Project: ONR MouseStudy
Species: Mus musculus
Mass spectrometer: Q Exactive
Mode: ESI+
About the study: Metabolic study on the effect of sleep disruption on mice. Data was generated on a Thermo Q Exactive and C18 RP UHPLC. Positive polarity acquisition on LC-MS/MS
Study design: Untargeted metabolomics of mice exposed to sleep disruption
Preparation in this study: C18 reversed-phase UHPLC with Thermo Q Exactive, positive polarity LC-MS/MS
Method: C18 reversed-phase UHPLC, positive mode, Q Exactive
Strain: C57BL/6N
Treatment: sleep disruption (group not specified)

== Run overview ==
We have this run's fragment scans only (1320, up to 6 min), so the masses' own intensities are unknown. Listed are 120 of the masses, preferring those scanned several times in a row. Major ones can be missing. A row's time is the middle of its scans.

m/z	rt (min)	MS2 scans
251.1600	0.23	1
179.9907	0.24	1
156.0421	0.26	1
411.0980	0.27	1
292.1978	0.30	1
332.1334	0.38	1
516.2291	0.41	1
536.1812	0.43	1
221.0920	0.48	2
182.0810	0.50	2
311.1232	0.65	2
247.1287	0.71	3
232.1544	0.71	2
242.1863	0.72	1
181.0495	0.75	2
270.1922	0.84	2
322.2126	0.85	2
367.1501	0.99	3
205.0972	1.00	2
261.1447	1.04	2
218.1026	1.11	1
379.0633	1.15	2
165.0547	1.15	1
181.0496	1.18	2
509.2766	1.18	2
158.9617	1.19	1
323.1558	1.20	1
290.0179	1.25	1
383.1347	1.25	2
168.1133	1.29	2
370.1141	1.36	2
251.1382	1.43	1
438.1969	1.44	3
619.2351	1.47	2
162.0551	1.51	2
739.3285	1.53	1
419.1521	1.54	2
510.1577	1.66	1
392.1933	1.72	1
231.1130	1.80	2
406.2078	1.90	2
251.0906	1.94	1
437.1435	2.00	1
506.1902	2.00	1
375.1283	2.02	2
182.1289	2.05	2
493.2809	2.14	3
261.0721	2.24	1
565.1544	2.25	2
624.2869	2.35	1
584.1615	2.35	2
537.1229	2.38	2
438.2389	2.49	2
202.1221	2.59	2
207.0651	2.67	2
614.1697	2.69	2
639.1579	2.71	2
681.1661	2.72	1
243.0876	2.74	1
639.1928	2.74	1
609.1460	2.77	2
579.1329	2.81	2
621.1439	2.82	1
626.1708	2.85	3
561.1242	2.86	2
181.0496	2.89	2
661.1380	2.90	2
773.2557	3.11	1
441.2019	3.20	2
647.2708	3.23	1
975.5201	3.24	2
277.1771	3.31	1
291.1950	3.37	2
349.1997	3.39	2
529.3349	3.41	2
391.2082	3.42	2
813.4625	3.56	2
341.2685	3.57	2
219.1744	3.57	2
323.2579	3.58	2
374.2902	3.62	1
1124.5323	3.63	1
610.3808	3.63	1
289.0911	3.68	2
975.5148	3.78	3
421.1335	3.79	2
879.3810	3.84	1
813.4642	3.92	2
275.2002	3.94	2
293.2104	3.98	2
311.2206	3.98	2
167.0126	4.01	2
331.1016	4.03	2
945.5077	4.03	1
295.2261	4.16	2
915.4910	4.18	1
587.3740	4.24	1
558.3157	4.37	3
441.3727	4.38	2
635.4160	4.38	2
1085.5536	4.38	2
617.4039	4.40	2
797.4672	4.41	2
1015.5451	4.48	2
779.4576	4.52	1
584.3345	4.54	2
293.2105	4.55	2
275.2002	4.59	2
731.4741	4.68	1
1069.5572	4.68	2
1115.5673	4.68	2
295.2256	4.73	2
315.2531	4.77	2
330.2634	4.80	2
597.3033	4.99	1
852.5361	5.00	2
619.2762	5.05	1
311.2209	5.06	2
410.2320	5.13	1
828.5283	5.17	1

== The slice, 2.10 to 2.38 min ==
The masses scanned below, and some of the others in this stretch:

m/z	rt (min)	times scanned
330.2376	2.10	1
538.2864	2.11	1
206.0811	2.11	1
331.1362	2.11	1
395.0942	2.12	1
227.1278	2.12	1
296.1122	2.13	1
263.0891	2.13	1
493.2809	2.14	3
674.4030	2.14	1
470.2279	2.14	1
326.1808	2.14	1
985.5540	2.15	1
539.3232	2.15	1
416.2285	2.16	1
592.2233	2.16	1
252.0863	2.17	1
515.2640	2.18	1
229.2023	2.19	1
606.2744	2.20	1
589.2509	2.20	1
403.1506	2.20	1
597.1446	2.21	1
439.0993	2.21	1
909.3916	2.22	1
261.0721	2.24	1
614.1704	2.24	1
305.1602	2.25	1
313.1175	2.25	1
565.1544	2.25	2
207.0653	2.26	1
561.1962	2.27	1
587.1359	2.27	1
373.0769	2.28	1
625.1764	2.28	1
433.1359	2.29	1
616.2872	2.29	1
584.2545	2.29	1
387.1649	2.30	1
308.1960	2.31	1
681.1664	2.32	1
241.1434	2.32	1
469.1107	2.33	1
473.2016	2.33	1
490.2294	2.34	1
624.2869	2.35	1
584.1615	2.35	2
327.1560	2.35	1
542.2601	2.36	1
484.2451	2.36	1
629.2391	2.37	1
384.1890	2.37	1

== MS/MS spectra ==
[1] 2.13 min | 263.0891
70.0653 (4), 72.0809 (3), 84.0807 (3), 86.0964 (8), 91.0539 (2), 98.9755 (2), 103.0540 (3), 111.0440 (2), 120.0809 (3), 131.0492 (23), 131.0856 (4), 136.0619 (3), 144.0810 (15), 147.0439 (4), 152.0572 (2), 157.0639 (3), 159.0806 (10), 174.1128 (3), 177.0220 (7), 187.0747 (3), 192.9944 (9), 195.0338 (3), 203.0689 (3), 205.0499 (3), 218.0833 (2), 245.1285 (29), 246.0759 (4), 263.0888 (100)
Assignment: Fragments with one fitting formula: 174.1128 C8H16NO3+, 144.0810 C10H10N+, 131.0856 C10H11+, 120.0809 C8H10N+, 103.0540 C8H7+, 91.0539 C7H7+, 86.0964 C5H12N+, 84.0807 C5H10N+, 72.0809 C4H10N+, 70.0653 C4H8N+. Possible markers: 86.0964 (leucine or isoleucine immonium).

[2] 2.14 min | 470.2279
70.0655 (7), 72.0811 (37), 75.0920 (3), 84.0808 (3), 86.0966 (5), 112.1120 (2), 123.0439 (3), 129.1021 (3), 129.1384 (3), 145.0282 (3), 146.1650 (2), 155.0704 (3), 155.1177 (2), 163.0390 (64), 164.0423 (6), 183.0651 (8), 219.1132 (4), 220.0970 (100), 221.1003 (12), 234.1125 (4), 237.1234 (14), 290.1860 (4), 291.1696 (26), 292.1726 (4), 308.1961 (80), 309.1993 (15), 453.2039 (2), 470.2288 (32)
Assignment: Tentatively NCCCN(CCCCNC(=O)C=Cc1ccc(O)c(O)c1)C(=O)C=Cc1ccc(O)c(O)c1 or a related isomer (C25H31N3O6, [M+H]+).
Fragment ions:
70.0655: C4H8N+
72.0811: C4H10N+
86.0966: C5H12N+
163.0390: C9H7O3+
183.0651: C9H11O4+
219.1132: C12H15N2O2+
220.0970: C12H14NO3+
234.1125: C13H16NO3+
237.1234: C12H17N2O3+
291.1696: C16H23N2O3+
308.1961: C16H26N3O3+
470.2288: precursor

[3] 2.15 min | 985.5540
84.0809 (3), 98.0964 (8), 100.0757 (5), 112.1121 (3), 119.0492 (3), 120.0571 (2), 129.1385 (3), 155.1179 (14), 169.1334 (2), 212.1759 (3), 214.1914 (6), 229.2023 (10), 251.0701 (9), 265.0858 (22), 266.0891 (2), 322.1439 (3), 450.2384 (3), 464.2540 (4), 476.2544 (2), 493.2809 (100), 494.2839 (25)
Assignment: Ion formula probably C56H73N8O8+.
Fragment ions:
98.0964: C6H12N+
100.0757: C5H10NO+
155.1179: C8H15N2O+
214.1914: C11H24N3O+
229.2023: C11H25N4O+
251.0701: C16H11O3+

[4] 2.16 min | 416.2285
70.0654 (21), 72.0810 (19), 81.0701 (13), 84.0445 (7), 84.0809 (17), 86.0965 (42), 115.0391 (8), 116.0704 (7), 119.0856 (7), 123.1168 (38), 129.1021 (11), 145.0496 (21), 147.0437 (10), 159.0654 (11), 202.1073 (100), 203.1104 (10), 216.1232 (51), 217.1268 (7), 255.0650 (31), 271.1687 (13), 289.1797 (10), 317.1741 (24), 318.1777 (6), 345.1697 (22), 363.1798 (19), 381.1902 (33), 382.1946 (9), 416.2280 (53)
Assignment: Ion formula probably C20H34NO8+. This scan alone may not settle the call.
Fragment ions:
81.0701: C6H9+
115.0391: C5H7O3+
119.0856: C9H11+
123.1168: C9H15+
145.0496: C6H9O4+
147.0437: C9H7O2+
159.0654: C7H11O4+
202.1073: C9H16NO4+
216.1232: C10H18NO4+
271.1687: C18H23O2+
289.1797: C18H25O3+
317.1741: C19H25O4+
345.1697: C20H25O5+
363.1798: C20H27O6+ (loss of 2 H2O + NH3)
381.1902: C20H29O7+ (loss of H2O + NH3)
416.2280: precursor

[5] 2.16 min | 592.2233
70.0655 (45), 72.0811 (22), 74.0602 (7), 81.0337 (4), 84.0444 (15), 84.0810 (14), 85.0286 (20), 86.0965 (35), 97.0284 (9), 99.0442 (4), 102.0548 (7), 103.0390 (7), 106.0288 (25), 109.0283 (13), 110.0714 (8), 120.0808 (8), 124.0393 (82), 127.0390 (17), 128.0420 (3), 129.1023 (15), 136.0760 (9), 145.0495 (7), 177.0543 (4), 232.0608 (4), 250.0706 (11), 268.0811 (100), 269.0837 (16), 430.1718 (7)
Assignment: Candidate ion formulas, none certain: C25H38NO15+, score 0.75. If C25H38NO15+: assigned ions: 430.1718 C19H28NO10+, 268.0811 C12H14NO6+, 250.0706 C12H12NO5+, 145.0495 C6H9O4+, 127.0390 C6H7O3+, 109.0283 C6H5O2+, 103.0390 C4H7O3+, 97.0284 C5H5O2+, 85.0286 C4H5O2+, 81.0337 C5H5O+.

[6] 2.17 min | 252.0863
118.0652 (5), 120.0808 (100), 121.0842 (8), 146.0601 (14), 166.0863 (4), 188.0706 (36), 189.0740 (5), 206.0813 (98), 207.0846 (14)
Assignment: Likely n-carboxyacetyl-d-phenylalanine, O=C(O)CC(=O)NC(Cc1ccccc1)C(=O)O (C12H13NO5, [M+H]+).
Fragment ions:
118.0652: C8H8N+
120.0808: C8H10N+ phenylalanine immonium
146.0601: C9H8NO+
188.0706: C11H10NO2+ (loss of CH2O2 + H2O)
206.0813: C11H12NO3+ (loss of CH2O2)
Structure candidates for C12H13NO5 [M+H]+, most likely first:
n-carboxyacetyl-d-phenylalanine, O=C(O)CC(=O)NC(Cc1ccccc1)C(=O)O: 75%
not listed: 25%

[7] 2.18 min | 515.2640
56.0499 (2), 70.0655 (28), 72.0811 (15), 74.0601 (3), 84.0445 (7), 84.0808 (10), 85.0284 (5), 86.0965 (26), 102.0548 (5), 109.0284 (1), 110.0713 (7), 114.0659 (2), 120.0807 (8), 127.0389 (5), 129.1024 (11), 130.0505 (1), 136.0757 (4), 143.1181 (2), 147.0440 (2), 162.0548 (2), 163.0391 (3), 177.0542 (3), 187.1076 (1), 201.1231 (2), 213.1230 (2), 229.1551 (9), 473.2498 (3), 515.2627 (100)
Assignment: Ion formula probably C28H36N4NaO4+. Another ion of the same compound would help confirm this.
Fragment ions:
56.0499: C3H6N+
70.0655: C4H8N+
72.0811: C4H10N+
74.0601: C3H8NO+
84.0445: C4H6NO+
84.0808: C5H10N+
85.0284: C4H5O2+
86.0965: C5H12N+
102.0548: C4H8NO2+
109.0284: C6H5O2+
110.0713: C5H8N3+
114.0659: C4H8N3O+
120.0807: C8H10N+
127.0389: C6H7O3+
129.1024: C6H13N2O+
130.0505: C5H8NO3+
136.0757: C8H10NO+
143.1181: C7H15N2O+
147.0440: C9H7O2+
162.0548: C9H8NO2+
163.0391: C9H7O3+
177.0542: C10H9O3+
187.1076: C8H15N2O3+
201.1231: C9H17N2O3+
213.1230: C10H17N2O3+
473.2498: C26H34N4NaO3+ (loss of C2H2O)
515.2627: precursor

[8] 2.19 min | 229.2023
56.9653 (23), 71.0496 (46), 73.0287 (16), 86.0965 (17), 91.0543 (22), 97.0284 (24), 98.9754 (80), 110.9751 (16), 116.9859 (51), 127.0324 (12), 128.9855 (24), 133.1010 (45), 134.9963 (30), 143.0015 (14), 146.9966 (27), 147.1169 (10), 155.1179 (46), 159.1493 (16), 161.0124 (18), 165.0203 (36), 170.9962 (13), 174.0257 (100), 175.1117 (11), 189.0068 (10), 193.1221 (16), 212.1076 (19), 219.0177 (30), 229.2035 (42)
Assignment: Ion formula probably C11H25N4O+. This scan alone may not settle the call. Much of the strong signal is not assigned to this ion.

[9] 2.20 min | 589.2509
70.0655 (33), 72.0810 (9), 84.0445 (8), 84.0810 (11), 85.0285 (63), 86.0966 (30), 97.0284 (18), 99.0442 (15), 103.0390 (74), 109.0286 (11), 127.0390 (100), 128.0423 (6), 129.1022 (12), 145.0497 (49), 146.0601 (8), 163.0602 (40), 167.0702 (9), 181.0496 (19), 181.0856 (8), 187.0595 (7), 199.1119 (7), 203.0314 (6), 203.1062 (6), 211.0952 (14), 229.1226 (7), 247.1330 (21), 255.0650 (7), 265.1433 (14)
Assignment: Mass differences fit C12H20O10 to 265.1433. Fragments with one fitting formula: 109.0286 C6H5O2+, 103.0390 C4H7O3+, 86.0966 C5H12N+, 85.0285 C4H5O2+, 84.0810 C5H10N+, 84.0445 C4H6NO+, 72.0810 C4H10N+, 70.0655 C4H8N+. Possible markers: 86.0966 (leucine or isoleucine immonium), 70.0655 (proline immonium).

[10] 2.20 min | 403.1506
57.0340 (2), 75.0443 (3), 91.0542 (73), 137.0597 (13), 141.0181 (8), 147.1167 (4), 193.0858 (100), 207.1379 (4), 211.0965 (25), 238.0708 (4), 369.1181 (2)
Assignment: Fragments with one fitting formula: 91.0542 C7H7+. Possible markers: 91.0542 (benzyl or tropylium). Candidate ion formulas, none certain: C20H23N2O7+, score 0.38.

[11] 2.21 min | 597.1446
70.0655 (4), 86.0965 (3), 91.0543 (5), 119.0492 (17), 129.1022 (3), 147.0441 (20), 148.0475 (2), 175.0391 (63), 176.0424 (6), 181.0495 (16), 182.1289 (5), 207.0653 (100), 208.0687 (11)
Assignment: Ion formula probably C26H29O16+.
Fragment ions:
91.0543: C7H7+
119.0492: C8H7O+
147.0441: C9H7O2+
175.0391: C10H7O3+
181.0495: C9H9O4+
207.0653: C11H11O4+

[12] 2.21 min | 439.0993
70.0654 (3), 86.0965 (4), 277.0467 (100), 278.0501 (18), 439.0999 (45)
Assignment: Likely formula C21H20O9 ([M+Na]+, ion C21H20NaO9+).
Fragment ions:
277.0467: C15H10NaO4+
439.0999: precursor
Structure candidates for C21H20O9 [M+Na]+, most likely first:
Cc1cc(O)c2c(c1)C(=O)c1cccc(OC3OC(CO)C(O)C(O)C3O)c1C2=O: 17%
Chrysophanein, Cc1cc(OC2OC(CO)C(O)C(O)C2O)c2c(c1)C(=O)c1cccc(O)c1C2=O: 9%
Toringin, O=c1cc(-c2ccccc2)oc2cc(O)cc(OC3OC(CO)C(O)C(O)C3O)c12: 4%
not listed: 70%

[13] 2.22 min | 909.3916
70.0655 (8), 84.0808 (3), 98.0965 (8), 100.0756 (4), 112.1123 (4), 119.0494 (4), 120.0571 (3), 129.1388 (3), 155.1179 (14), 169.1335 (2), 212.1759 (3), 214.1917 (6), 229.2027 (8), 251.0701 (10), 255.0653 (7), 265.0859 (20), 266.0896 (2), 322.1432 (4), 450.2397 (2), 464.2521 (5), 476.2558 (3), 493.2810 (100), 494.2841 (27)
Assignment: Fragments with one fitting formula: 98.0965 C6H12N+, 70.0655 C4H8N+.

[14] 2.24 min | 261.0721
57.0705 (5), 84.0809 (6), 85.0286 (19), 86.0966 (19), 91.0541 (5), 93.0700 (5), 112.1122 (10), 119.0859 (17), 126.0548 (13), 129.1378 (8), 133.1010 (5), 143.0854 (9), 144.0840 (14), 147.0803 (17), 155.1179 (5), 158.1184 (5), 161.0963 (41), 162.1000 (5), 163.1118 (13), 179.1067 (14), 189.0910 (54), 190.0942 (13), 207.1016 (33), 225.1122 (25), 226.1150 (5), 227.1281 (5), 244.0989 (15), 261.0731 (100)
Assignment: Fragments with one fitting formula: 133.1010 C10H13+, 119.0859 C9H11+, 93.0700 C7H9+, 91.0541 C7H7+, 85.0286 C4H5O2+, 57.0705 C4H9+.

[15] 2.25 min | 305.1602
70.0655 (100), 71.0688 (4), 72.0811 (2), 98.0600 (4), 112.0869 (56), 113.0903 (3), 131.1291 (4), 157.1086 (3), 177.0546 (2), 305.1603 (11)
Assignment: Ion formula probably C15H21N4O3+.
Fragment ions:
70.0655: C4H8N+
112.0869: C5H10N3+
131.1291: C5H15N4+
305.1603: precursor
Structure candidates for C15H20N4O3 [M+H]+, most likely first:
COc1cc(C=CC(=O)NC2CCCN2C(=N)N)ccc1O (in silico): 13%
not listed: 87%

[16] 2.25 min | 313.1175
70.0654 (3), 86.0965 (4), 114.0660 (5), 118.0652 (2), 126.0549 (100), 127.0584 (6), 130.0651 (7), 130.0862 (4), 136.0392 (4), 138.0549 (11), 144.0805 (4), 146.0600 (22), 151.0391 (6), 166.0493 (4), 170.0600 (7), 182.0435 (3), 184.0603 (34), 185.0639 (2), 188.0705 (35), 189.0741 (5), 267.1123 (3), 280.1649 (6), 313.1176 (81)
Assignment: Tentatively Calipyridone C, Cc1cc(O)cc(=O)n1C(Cc1c[nH]c2ccccc12)C(=O)O (C17H16N2O4, [M+H]+).
Fragment ions:
126.0549: C6H8NO2+
130.0651: C9H8N+
136.0392: C7H6NO2+
138.0549: C7H8NO2+
144.0805: C10H10N+
146.0600: C9H8NO+
151.0391: C8H7O3+
170.0600: C11H8NO+
184.0603: C8H10NO4+
188.0705: C11H10NO2+
313.1176: precursor
Structure candidates for C17H16N2O4 [M+H]+, most likely first:
Calipyridone C, Cc1cc(O)cc(=O)n1C(Cc1c[nH]c2ccccc12)C(=O)O: 50%
2-(2,6-dihydroxyanilino)-3-(1H-indol-3-yl)propanoic acid, O=C(O)C(Cc1c[nH]c2ccccc12)Nc1c(O)cccc1O: 3%
not listed: 47%

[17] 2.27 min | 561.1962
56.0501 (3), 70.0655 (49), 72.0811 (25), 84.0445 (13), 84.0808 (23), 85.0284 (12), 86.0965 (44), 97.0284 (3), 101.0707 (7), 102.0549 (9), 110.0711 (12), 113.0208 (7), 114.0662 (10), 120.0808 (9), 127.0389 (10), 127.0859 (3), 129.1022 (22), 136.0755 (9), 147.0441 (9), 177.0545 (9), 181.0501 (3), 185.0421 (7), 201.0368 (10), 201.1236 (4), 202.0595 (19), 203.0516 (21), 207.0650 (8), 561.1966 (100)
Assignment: Fragments with one fitting formula: 120.0808 C8H10N+, 110.0711 C5H8N3+, 102.0549 C4H8NO2+, 101.0707 C4H9N2O+, 86.0965 C5H12N+, 85.0284 C4H5O2+, 84.0808 C5H10N+, 84.0445 C4H6NO+, 72.0811 C4H10N+, 70.0655 C4H8N+, 56.0501 C3H6N+. Possible markers: 120.0808 (phenylalanine immonium), 110.0711 (histidine immonium), 86.0965 (leucine or isoleucine immonium).

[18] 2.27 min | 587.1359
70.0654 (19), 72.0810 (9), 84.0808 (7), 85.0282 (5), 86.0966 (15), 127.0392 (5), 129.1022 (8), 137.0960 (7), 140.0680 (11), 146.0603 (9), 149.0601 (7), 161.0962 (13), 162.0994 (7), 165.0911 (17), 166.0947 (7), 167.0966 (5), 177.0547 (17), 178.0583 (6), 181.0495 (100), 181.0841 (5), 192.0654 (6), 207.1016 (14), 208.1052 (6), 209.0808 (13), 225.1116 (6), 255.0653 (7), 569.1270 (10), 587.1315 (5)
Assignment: Mass differences fit H2O to 569.1270. Fragments with one fitting formula: 86.0966 C5H12N+, 84.0808 C5H10N+, 72.0810 C4H10N+, 70.0654 C4H8N+. Possible markers: 86.0966 (leucine or isoleucine immonium), 70.0654 (proline immonium). Candidate ion formulas, none certain: C23H27N2O16+, score 0.45.

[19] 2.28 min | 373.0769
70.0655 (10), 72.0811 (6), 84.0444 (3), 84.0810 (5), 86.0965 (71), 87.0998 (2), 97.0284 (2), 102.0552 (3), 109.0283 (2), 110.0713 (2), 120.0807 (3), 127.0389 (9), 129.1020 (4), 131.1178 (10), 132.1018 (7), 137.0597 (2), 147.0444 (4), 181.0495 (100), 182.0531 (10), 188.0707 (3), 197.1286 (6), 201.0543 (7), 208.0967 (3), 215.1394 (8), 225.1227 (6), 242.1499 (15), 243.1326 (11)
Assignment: Fragments with one fitting formula: 86.0965 C5H12N+, 72.0811 C4H10N+, 70.0655 C4H8N+. Possible markers: 86.0965 (leucine or isoleucine immonium). Candidate ion formulas, none certain: C12H19N2NaO8P+, score 0.24.

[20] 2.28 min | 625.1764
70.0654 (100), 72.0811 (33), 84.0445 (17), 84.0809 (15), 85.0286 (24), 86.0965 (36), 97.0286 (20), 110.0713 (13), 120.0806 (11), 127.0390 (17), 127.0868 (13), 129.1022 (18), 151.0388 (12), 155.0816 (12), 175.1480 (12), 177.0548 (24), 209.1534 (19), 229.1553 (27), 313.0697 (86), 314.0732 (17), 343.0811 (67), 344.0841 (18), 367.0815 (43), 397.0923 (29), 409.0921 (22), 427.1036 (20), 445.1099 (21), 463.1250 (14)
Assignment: Mass differences fit C6H10O5 to 463.1250. Fragments with one fitting formula: 127.0868 C6H11N2O+, 120.0806 C8H10N+, 97.0286 C5H5O2+, 86.0965 C5H12N+, 85.0286 C4H5O2+, 84.0809 C5H10N+, 84.0445 C4H6NO+, 72.0811 C4H10N+, 70.0654 C4H8N+. Possible markers: 86.0965 (leucine or isoleucine immonium), 84.0809 (lysine or pipecolate immonium), 84.0445 (glutamate or glutamine fragment).

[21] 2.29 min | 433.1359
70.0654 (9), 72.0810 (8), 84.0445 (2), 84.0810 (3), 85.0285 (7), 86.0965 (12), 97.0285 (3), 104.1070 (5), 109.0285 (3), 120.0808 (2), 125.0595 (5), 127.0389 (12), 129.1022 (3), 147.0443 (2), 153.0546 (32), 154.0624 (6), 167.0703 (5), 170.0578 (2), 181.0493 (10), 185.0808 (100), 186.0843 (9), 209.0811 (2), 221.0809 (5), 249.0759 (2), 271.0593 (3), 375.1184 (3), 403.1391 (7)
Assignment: Fragments with one fitting formula: 86.0965 C5H12N+, 85.0285 C4H5O2+, 72.0810 C4H10N+, 70.0654 C4H8N+. Candidate ion formulas, none certain: C19H21N4O8+, score 0.11.

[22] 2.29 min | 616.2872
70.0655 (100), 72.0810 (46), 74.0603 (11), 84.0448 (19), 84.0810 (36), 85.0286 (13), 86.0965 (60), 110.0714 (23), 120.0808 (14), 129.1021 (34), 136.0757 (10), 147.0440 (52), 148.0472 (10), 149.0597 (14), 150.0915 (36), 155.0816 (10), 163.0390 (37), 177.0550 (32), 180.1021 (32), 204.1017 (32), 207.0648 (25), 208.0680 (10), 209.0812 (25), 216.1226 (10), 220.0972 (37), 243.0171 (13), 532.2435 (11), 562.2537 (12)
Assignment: Mass differences fit 3 H2O to 562.2537. Fragments with one fitting formula: 150.0915 C9H12NO+, 120.0808 C8H10N+, 86.0965 C5H12N+, 85.0286 C4H5O2+, 84.0810 C5H10N+, 84.0448 C4H6NO+, 74.0603 C3H8NO+, 72.0810 C4H10N+, 70.0655 C4H8N+. Possible markers: 86.0965 (leucine or isoleucine immonium), 84.0810 (lysine or pipecolate immonium), 84.0448 (glutamate or glutamine fragment).

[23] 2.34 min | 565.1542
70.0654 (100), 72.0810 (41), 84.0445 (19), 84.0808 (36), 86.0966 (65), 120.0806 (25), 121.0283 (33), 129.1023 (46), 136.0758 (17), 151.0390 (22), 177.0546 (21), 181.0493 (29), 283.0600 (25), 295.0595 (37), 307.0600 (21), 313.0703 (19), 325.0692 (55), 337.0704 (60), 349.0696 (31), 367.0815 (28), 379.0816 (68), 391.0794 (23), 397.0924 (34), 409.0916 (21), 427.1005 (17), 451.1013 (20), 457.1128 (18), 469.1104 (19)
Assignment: Fragments with one fitting formula: 120.0806 C8H10N+, 86.0966 C5H12N+, 84.0808 C5H10N+, 84.0445 C4H6NO+, 72.0810 C4H10N+, 70.0654 C4H8N+. Possible markers: 120.0806 (phenylalanine immonium), 86.0966 (leucine or isoleucine immonium), 84.0808 (lysine or pipecolate immonium).

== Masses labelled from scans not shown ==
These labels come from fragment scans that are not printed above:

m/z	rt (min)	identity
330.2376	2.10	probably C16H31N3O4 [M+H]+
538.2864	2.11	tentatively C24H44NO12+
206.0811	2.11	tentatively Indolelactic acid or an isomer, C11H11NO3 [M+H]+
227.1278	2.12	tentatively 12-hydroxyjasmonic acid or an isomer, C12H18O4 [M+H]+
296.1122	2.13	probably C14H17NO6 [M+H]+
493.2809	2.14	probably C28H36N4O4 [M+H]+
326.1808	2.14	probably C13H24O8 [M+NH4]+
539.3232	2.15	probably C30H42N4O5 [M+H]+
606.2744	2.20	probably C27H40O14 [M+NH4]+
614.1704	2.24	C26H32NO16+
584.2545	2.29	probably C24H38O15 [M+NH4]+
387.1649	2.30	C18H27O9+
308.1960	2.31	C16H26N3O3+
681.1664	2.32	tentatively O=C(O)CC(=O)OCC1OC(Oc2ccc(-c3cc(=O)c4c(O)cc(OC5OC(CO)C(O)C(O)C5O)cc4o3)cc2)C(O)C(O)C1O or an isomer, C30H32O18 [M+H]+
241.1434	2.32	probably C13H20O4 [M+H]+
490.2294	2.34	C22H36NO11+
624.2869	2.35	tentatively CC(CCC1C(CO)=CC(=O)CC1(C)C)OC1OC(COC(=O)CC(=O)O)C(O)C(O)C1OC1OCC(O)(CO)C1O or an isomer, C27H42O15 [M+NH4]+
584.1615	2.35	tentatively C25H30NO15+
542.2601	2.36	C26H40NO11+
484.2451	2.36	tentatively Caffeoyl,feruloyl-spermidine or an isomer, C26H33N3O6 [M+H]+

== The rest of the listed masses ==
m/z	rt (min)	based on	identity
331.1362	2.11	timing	probably [M+Na]+ of the molecule that gives 326.1808 (C13H24O8)
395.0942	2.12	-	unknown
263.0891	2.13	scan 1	unknown
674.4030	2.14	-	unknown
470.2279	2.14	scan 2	tentatively NCCCN(CCCCNC(=O)C=Cc1ccc(O)c(O)c1)C(=O)C=Cc1ccc(O)c(O)c1 or an isomer, C25H31N3O6 [M+H]+
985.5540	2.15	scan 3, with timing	probably [2M+H]+ of the molecule that gives 493.2809 (C28H36N4O4)
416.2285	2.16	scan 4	tentatively C20H34NO8+
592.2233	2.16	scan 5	unknown
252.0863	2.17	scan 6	likely n-carboxyacetyl-d-phenylalanine, C12H13NO5 [M+H]+
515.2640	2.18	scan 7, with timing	probably [M+Na]+ of the molecule that gives 493.2809 (C28H36N4O4)
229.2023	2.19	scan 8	tentatively C11H25N4O+ (the spectrum may be mixed)
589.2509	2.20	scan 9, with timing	probably [M+H]+ of the molecule that gives 606.2744 (C27H40O14)
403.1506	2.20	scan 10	unknown
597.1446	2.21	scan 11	tentatively C26H29O16+
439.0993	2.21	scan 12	probably C21H20O9 [M+Na]+
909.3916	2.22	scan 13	unknown
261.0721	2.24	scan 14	unknown
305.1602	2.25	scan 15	tentatively C15H21N4O3+
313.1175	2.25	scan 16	tentatively Calipyridone C, C17H16N2O4 [M+H]+
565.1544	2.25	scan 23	unknown
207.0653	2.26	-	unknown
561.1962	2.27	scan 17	unknown
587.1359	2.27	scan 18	unknown
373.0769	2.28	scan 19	unknown
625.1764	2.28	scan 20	unknown
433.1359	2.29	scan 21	unknown
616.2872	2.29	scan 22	unknown
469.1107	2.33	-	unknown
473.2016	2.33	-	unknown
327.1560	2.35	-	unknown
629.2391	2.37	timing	probably [M+Na]+ of the molecule that gives 624.2869 (C27H42O15)
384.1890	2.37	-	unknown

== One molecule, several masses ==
- At 2.14 min, 3 masses probably come from one molecule, C28H36N4O4: 493.2809 [M+H]+, 515.2640 [M+Na]+ and 985.5540 [2M+H]+.
- At 2.14 min, 2 masses probably come from one molecule, C13H24O8: 326.1808 [M+NH4]+ and 331.1362 [M+Na]+.
- At 2.20 min, 2 masses probably come from one molecule, C27H40O14: 606.2744 [M+NH4]+ and 589.2509 [M+H]+.
- At 2.35 min, 2 masses probably come from one molecule, tentatively CC(CCC1C(CO)=CC(=O)CC1(C)C)OC1OC(COC(=O)CC(=O)O)C(O)C(O)C1OC1OCC(O)(CO)C1O or an isomer (C27H42O15): 624.2869 [M+NH4]+ and 629.2391 [M+Na]+.